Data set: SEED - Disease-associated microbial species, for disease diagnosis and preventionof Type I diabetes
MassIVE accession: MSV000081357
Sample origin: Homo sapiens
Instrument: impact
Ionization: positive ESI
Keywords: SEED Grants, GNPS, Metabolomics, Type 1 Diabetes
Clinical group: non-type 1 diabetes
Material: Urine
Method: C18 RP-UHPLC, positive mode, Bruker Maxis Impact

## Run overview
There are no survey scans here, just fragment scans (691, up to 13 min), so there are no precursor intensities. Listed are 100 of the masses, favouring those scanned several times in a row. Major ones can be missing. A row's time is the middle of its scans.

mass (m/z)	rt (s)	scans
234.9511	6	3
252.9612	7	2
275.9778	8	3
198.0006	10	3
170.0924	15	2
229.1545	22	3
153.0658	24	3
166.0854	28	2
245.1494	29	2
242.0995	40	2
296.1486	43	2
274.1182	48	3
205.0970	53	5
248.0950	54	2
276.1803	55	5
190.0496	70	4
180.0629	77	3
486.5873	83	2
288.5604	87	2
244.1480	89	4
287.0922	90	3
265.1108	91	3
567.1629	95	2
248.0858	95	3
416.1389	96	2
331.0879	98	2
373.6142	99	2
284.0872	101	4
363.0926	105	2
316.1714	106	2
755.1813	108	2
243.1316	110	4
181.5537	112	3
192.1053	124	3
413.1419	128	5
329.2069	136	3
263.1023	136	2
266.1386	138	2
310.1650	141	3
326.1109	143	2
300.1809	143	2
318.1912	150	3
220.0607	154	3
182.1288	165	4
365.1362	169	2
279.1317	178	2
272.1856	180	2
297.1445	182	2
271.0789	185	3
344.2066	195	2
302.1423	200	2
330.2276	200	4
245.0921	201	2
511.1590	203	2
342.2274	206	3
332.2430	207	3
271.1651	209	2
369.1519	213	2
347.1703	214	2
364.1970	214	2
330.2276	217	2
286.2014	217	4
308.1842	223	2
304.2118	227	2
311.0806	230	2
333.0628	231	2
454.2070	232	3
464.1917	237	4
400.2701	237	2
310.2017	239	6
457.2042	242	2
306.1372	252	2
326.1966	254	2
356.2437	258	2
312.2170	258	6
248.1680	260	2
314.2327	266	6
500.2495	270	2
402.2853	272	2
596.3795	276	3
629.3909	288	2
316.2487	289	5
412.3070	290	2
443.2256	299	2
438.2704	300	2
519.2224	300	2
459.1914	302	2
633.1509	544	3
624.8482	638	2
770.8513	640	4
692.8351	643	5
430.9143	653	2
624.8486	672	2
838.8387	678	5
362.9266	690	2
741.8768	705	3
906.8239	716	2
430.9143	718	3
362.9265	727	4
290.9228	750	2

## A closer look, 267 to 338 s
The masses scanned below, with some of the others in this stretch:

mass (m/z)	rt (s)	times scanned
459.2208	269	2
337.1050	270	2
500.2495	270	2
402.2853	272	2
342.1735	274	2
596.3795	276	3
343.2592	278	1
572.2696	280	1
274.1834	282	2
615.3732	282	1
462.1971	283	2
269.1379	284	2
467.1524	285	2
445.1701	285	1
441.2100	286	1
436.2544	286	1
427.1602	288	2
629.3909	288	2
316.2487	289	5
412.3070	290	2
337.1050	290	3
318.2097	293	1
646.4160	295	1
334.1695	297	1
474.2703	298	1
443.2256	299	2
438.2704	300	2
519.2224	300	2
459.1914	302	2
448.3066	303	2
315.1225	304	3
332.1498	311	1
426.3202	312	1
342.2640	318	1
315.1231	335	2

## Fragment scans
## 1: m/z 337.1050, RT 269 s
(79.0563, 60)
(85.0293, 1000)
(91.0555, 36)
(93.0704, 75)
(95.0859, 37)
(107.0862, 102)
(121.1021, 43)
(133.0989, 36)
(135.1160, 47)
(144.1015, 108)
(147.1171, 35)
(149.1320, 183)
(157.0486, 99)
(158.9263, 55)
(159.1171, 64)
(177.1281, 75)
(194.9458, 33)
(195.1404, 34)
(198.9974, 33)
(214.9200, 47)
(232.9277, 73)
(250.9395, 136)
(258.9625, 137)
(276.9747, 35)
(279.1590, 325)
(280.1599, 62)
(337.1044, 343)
Tentatively Diethylene glycol dibenzoate, O=C(OCCOCCOC(=O)c1ccccc1)c1ccccc1 (C18H18O5, [M+Na]+). Another ion of the same compound would help confirm this. (p = 0.53).
Peak assignments:
  85.0293 C4H5O2+
  93.0704 C7H9+
  107.0862 C8H11+
  121.1021 C9H13+
  135.1160 C10H15+
  159.1171 C12H15+ (C6H3NaO5 lost)
  337.1044 C18H18NaO5+ precursor

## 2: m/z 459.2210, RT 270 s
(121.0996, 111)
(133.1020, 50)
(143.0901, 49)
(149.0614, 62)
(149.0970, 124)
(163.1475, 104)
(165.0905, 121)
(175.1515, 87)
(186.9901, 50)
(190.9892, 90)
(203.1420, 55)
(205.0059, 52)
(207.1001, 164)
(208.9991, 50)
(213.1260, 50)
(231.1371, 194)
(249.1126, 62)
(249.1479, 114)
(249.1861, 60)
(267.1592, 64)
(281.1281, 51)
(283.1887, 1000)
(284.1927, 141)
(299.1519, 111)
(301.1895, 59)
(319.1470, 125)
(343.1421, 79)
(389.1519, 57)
Ion C20H36NaO10+, likely [M+Na]+ of C20H36O10; structure open. A better scan would help confirm this. (p = 0.73).
Peak assignments:
  133.1020 C10H13+
  149.0970 C10H13O+
  163.1475 C12H19+
  165.0905 C10H13O2+
  203.1420 C14H19O+
  207.1001 C10H16NaO3+
  231.1371 C15H19O2+
  249.1126 C14H17O4+
  249.1479 C15H21O3+
  249.1861 C16H25O2+
  267.1592 C15H23O4+
  283.1887 C14H28NaO4+ (C6H8O6 lost)

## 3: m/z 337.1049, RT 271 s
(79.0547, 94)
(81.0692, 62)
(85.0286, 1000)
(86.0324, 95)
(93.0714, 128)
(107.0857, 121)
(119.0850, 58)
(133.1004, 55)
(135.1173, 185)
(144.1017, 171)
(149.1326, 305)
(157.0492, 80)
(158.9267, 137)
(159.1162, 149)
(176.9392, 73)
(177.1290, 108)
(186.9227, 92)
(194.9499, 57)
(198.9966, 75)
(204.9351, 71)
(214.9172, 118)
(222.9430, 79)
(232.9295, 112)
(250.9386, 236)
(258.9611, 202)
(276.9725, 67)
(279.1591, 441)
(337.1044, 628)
Best ion formula, uncertain: C18H18NaO5+. Another ion of the same compound would help confirm this.

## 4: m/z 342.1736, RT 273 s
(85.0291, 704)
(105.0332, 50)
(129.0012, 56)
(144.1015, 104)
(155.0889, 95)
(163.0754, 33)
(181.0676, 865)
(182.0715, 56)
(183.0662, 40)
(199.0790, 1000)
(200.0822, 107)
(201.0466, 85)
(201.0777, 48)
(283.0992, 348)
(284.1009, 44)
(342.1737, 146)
Candidate ion formulas, none certain: C17H28NO4S+ 0.54. If right, neutral C17H27NO4S, [M+H]+. If C17H28NO4S+: fragments: 283.0992 C14H19O4S+, 199.0790 C10H15O2S+, 181.0676 C10H13OS+, 155.0889 C9H15S+, 144.1015 C7H14NO2+, 129.0012 C5H5O2S+, 105.0332 C7H5O+, 85.0291 C4H5O2+. Mass differences fit C3H9N to 283.0992.

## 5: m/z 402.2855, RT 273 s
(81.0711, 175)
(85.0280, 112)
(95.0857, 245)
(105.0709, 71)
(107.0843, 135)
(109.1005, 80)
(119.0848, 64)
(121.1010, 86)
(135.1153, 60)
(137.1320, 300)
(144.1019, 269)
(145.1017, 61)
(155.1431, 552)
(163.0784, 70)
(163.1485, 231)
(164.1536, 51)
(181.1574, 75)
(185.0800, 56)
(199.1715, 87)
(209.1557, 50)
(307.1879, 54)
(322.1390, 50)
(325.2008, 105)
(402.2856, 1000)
Ion C21H40NO6+, likely [M+H]+ of C21H39NO6; structure open. (p = 0.87).
Peak assignments:
  85.0280 C4H5O2+
  95.0857 C7H11+
  109.1005 C8H13+
  119.0848 C9H11+
  121.1010 C9H13+
  137.1320 C10H17+
  144.1019 C7H14NO2+
  145.1017 C11H13+
  155.1431 C10H19O+
  163.1485 C12H19+
  185.0800 C9H13O4+
  325.2008 C18H29O5+
  402.2856 C21H40NO6+ precursor

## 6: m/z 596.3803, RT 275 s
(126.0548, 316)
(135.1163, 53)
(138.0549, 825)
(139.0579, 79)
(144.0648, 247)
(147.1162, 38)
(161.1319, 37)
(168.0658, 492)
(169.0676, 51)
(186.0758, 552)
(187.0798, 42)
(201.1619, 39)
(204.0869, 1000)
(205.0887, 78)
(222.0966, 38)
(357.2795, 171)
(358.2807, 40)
[M+H]+ of C32H53NO9; a weak lead is CC(=O)NC1C(OC2CC3C4CCC(C(C)CCC(=O)O)C4(C)CCC3C3(C)CCC(O)CC23)OC(CO)C(O)C1O or something close to it. (p = 0.52). Class: Steroids and steroid derivatives.
Peak assignments:
  126.0548 C6H8NO2+
  135.1163 C10H15+
  138.0549 C7H8NO2+
  144.0648 C6H10NO3+
  168.0658 C8H10NO3+
  186.0758 C8H12NO4+
  204.0869 C8H14NO5+
  357.2795 C24H37O2+
Structure candidates for C32H53NO9 [M+H]+, most likely first:
  CC(=O)NC1C(OC2CC3C4CCC(C(C)CCC(=O)O)C4(C)CCC3C3(C)CCC(O)CC23)OC(CO)C(O)C1O (0.11)
  CC(=O)NC1C(OC2CCC3(C)C(C2)CC(O)C2C3CCC3(C)C(C(C)CCC(=O)O)CCC23)OC(CO)C(O)C1O (0.08)
  CC(=O)NC1C(OC2CC3CC(O)CCC3(C)C3CCC4(C)C(C(C)CCC(=O)O)CCC4C23)OC(CO)C(O)C1O (0.05)
  CC(=O)NC1C(OC2CCC3(C)C(CCC4C3CC(O)C3(C)C(C(C)CCC(=O)O)CCC43)C2)OC(CO)C(O)C1O (0.05)
  CC(=O)NC1C(OC2CCC3(C)C(C2)C(O)CC2C4CCC(C(C)CCC(=O)O)C4(C)CCC23)OC(CO)C(O)C1O (0.04)
  something else (0.67)

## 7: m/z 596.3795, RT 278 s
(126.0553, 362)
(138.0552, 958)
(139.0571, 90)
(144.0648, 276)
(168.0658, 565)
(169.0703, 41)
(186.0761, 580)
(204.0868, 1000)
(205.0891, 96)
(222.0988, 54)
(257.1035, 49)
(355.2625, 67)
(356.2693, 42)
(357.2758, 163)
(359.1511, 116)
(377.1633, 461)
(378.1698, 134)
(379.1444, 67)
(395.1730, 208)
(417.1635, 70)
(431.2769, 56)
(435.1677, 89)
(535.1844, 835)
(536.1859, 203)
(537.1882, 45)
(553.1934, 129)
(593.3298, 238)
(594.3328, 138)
Ion C32H54NO9+, likely [M+H]+ of C32H53NO9; structure open. (p = 0.96). Class: Steroids and steroid derivatives.
Peak assignments:
  126.0553 C6H8NO2+
  138.0552 C7H8NO2+
  144.0648 C6H10NO3+
  168.0658 C8H10NO3+
  186.0761 C8H12NO4+
  204.0868 C8H14NO5+
  257.1035 C12H17O6+
  355.2625 C24H35O2+
Structure candidates for C32H53NO9 [M+H]+, most likely first:
  CC(=O)NC1C(OC2CC3C4CCC(C(C)CCC(=O)O)C4(C)CCC3C3(C)CCC(O)CC23)OC(CO)C(O)C1O (0.11)
  CC(=O)NC1C(OC2CCC3(C)C(C2)CC(O)C2C3CCC3(C)C(C(C)CCC(=O)O)CCC23)OC(CO)C(O)C1O (0.11)
  CC(=O)NC1C(OC2CCC3(C)C(CCC4C3CC(O)C3(C)C(C(C)CCC(=O)O)CCC43)C2)OC(CO)C(O)C1O (0.06)
  CC(=O)NC1C(OC2CC3CC(O)CCC3(C)C3CCC4(C)C(C(C)CCC(=O)O)CCC4C23)OC(CO)C(O)C1O (0.05)
  something else (0.67)

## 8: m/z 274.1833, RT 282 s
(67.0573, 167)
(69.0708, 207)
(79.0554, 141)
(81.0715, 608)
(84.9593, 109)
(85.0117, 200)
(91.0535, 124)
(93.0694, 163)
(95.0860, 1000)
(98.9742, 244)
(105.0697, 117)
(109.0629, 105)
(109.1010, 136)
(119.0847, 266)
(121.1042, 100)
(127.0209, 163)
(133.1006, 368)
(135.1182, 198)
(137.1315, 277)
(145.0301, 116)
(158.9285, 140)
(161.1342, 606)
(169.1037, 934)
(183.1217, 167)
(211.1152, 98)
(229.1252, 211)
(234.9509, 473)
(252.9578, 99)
Best ion formula, uncertain: C14H28NO2S+. A better scan would help confirm this. (p = 0.69).
Peak assignments:
  69.0708 C5H9+
  85.0117 C4H5S+ (C10H23NO2 lost)
  91.0535 C7H7+
  93.0694 C7H9+
  95.0860 C7H11+ (C7H17NO2S lost)
  105.0697 C8H9+
  109.1010 C8H13+ (C6H15NO2S lost)
  119.0847 C9H11+
  127.0209 C6H7OS+
  133.1006 C10H13+
  169.1037 C10H17S+ (C4H11NO2 lost)
  211.1152 C12H19OS+
  229.1252 C12H21O2S+ (C2H7N lost)

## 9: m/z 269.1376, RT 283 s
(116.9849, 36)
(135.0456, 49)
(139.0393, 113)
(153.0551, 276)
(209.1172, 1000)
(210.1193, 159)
Tentatively CCCCCc1oc(CCC(=O)O)c(C(=O)O)c1C (C14H20O5, [M+H]+). (p = 0.62).
Peak assignments:
  139.0393 C7H7O3+ (C7H14O2 lost)
  153.0551 C8H9O3+ (C6H12O2 lost)
  209.1172 C12H17O3+ (C2H4O2 lost)
Structure candidates for C14H20O5 [M+H]+, most likely first:
  CCCCCc1oc(CCC(=O)O)c(C(=O)O)c1C (0.62)
  something else (0.38)

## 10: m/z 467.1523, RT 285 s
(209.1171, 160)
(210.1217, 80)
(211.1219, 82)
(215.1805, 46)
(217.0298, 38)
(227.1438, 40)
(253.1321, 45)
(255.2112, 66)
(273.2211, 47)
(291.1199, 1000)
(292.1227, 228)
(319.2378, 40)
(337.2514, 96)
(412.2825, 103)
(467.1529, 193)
Ion C20H28NaO11+, likely [M+Na]+ of C20H28O11; structure open. (p = 0.80).
Peak assignments:
  209.1171 C12H17O3+
  215.1805 C16H23+
  227.1438 C16H19O+
  291.1199 C14H20NaO5+ (C6H8O6 lost)
  467.1529 C20H28NaO11+ precursor
Structure candidates for C20H28O11 [M+Na]+, most likely first:
  CC12CCC(C(=O)OC3OC(C(=O)O)C(O)C(O)C3O)C(CCC(=O)O)C1CCC2=O (0.23)
  something else (0.77)

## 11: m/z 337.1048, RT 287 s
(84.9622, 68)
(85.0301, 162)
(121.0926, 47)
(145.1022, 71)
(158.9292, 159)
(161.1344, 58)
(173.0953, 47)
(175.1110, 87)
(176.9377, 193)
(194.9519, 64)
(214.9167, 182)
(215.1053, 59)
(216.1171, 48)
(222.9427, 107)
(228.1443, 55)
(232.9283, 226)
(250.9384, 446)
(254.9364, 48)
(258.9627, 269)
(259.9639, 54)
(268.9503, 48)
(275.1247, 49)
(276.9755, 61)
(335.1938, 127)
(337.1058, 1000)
The ion is C18H18NaO5+. Another ion of the same compound would help confirm this. Much of the strong signal is not assigned to this ion.

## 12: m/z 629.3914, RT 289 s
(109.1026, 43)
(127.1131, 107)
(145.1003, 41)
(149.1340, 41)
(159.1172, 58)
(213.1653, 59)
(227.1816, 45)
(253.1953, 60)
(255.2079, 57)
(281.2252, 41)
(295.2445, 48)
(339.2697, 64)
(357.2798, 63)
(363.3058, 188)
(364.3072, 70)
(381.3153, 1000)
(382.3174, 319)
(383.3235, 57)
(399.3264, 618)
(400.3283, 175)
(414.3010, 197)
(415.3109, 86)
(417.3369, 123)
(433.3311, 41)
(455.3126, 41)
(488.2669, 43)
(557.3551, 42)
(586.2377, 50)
The ion is C33H57O11+. A better scan would help confirm this.

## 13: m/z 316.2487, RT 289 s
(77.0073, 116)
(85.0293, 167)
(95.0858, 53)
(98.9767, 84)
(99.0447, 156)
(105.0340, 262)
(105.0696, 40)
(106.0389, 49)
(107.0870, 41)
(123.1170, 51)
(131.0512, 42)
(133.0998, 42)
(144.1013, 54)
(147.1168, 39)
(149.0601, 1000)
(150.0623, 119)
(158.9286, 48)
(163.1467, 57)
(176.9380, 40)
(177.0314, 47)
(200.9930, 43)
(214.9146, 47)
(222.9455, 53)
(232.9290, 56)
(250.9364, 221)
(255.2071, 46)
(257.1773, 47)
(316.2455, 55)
The ion is C17H34NO4+. A better scan would help confirm this. (p = 0.92).
Peak assignments:
  85.0293 C4H5O2+
  95.0858 C7H11+
  99.0447 C5H7O2+
  105.0340 C7H5O+
  105.0696 C8H9+
  123.1170 C9H15+ (C8H19NO4 lost)
  144.1013 C7H14NO2+ (C10H20O2 lost)
  149.0601 C9H9O2+
  316.2455 C17H34NO4+ precursor

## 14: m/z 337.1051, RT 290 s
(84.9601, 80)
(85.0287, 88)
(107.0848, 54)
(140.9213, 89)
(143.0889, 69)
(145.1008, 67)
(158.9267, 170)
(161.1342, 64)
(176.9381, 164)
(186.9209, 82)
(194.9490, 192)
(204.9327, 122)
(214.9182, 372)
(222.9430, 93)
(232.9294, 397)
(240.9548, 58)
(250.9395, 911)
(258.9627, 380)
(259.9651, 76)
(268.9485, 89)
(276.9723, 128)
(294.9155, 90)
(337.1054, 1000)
The ion is C18H18NaO5+. Another ion of the same compound would help confirm this. Much of the strong signal is not assigned to this ion.

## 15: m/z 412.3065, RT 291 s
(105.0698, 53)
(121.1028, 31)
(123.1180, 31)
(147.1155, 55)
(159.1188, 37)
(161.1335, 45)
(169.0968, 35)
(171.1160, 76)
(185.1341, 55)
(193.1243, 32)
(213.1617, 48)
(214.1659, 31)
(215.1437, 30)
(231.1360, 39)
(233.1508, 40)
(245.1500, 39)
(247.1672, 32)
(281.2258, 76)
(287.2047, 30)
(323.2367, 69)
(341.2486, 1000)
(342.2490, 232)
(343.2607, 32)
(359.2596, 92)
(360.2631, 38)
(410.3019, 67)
Likely Norcholic acid, CC(CC(=O)O)C1CCC2C3C(O)CC4CC(O)CCC4(C)C3CC(O)C12C or a close isomer (C23H38O5, [M+NH4]+). A better scan would help confirm this. (p = 0.82).
Peak assignments:
  105.0698 C8H9+
  161.1335 C12H17+
  171.1160 C13H15+
  281.2258 C21H29+
  323.2367 C23H31O+
  341.2486 C23H33O2+
  359.2596 C23H35O3+ (2 H2O + NH3 lost)
Structure candidates for C23H38O5 [M+NH4]+, most likely first:
  Norcholic acid, CC(CC(=O)O)C1CCC2C3C(O)CC4CC(O)CCC4(C)C3CC(O)C12C (0.43)
  CC(CCC(=O)O)C1CCC2C1C(O)CC1C2C(O)CC2CC(O)CCC21C (0.07)
  CC(CCC(=O)O)C1CCC2C3C(O)CC4CC(O)CCC4C3CC(O)C12C (0.04)
  Noravicholic acid, CC(CC(=O)O)C1C(O)CC2C3C(O)CC4CC(O)CCC4(C)C3CCC21C (0.04)
  CC(CCC(=O)O)C1C(O)CC2C1CCC1C2C(O)CC2CC(O)CCC21C (0.03)
  something else (0.39)

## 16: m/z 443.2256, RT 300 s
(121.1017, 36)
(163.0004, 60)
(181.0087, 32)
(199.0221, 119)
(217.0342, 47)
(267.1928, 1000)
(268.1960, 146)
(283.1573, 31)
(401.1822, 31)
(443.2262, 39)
Ion C20H36NaO9+, likely [M+Na]+ of C20H36O9; structure open. (p = 0.87).
Peak assignments:
  199.0221 C6H8NaO6+
  217.0342 C8H9O7+
  267.1928 C14H28NaO3+ (C6H8O6 lost)
  443.2262 C20H36NaO9+ precursor

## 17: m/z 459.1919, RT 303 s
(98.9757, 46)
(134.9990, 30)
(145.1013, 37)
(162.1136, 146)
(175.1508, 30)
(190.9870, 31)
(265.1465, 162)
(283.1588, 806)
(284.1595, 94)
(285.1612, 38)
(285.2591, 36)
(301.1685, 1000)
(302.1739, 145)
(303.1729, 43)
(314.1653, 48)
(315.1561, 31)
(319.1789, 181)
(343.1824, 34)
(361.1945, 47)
Best ion formula, uncertain: C27H27N2O5+. (p = 0.51).
Peak assignments:
  265.1465 C18H19NO+•
  301.1685 C21H21N2+ (C6H6O5 lost)
  319.1789 C21H23N2O+ (C6H4O4 lost)

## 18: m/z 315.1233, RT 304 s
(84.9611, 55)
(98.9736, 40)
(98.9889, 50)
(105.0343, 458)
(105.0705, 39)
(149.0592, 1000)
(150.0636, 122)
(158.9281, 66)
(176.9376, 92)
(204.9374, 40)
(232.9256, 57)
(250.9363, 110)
[M+H]+ of C18H18O5, probably Diethylene glycol dibenzoate, O=C(OCCOCCOC(=O)c1ccccc1)c1ccccc1. A better scan would help confirm this. (p = 0.83).
Peak assignments:
  105.0343 C7H5O+ benzoyl
  149.0592 C9H9O2+ (C9H10O3 lost)
Structure candidates for C18H18O5 [M+H]+, most likely first:
  Diethylene glycol dibenzoate, O=C(OCCOCCOC(=O)c1ccccc1)c1ccccc1 (0.83)
  something else (0.17)

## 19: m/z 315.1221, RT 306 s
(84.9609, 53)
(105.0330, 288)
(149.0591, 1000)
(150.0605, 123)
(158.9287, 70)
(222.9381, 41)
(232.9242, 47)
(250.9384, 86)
[M+H]+ of C18H18O5, probably Diethylene glycol dibenzoate, O=C(OCCOCCOC(=O)c1ccccc1)c1ccccc1. A better scan would help confirm this. (p = 0.83).
Peak assignments:
  105.0330 C7H5O+ benzoyl
  149.0591 C9H9O2+ (C9H10O3 lost)
Structure candidates for C18H18O5 [M+H]+, most likely first:
  Diethylene glycol dibenzoate, O=C(OCCOCCOC(=O)c1ccccc1)c1ccccc1 (0.83)
  something else (0.17)

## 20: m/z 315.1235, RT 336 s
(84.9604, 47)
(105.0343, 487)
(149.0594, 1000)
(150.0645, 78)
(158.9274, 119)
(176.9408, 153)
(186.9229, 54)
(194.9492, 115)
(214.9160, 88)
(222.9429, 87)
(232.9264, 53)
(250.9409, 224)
Candidate ion formulas, none certain: C18H19O5+ 0.29.

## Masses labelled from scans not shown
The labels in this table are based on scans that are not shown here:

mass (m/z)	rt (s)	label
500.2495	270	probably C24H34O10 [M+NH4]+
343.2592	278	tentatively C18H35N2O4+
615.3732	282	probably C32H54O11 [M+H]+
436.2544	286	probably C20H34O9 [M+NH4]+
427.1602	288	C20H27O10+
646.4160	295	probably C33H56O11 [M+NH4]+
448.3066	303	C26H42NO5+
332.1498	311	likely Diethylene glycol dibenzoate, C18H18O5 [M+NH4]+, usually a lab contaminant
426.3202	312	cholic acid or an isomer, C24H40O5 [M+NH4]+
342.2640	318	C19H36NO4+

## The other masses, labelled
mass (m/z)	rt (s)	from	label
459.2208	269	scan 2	probably C20H36O10 [M+Na]+
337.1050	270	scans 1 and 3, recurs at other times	tentatively Diethylene glycol dibenzoate, C18H18O5 [M+Na]+, usually a lab contaminant (perhaps background, or a peak's tail)
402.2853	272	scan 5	probably C21H39NO6 [M+H]+
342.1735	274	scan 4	unassigned
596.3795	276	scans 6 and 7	tentatively CC(=O)NC1C(OC2CC3C4CCC(C(C)CCC(=O)O)C4(C)CCC3C3(C)CCC(O)CC23)OC(CO)C(O)C1O or an isomer, C32H53NO9 [M+H]+
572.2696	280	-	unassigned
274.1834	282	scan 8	tentatively C14H28NO2S+
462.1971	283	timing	probably [M+NH4]+ of the molecule that gives 467.1524 (C20H28O11)
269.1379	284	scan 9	tentatively CCCCCc1oc(CCC(=O)O)c(C(=O)O)c1C, C14H20O5 [M+H]+
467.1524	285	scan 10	probably C20H28O11 [M+Na]+
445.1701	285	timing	probably [M+H]+ of the molecule that gives 467.1524 (C20H28O11)
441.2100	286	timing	probably [M+Na]+ of the molecule that gives 436.2544 (C20H34O9)
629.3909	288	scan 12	probably C33H57O11+
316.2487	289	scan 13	probably C17H34NO4+
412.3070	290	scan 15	likely Norcholic acid or an isomer, C23H38O5 [M+NH4]+
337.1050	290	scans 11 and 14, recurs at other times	probably C18H18NaO5+ (the spectrum may be mixed) (perhaps background, or a peak's tail)
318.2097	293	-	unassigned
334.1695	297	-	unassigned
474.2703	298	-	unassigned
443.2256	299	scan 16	probably C20H36O9 [M+Na]+
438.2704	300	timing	probably [M+NH4]+ of the molecule that gives 443.2256 (C20H36O9)
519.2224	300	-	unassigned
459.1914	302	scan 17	tentatively C27H27N2O5+
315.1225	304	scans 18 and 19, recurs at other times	likely Diethylene glycol dibenzoate, C18H18O5 [M+H]+, usually a lab contaminant (perhaps background, or a peak's tail)
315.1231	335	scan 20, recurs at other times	unassigned (perhaps background, or a peak's tail)

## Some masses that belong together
- At 285 s, 3 masses probably come from one molecule, C20H28O11: 467.1524 [M+Na]+, 445.1701 [M+H]+ and 462.1971 [M+NH4]+.
- At 286 s, 2 masses probably come from one molecule, C20H34O9: 436.2544 [M+NH4]+ and 441.2100 [M+Na]+.
- At 299 s, 2 masses probably come from one molecule, C20H36O9: 443.2256 [M+Na]+ and 438.2704 [M+NH4]+.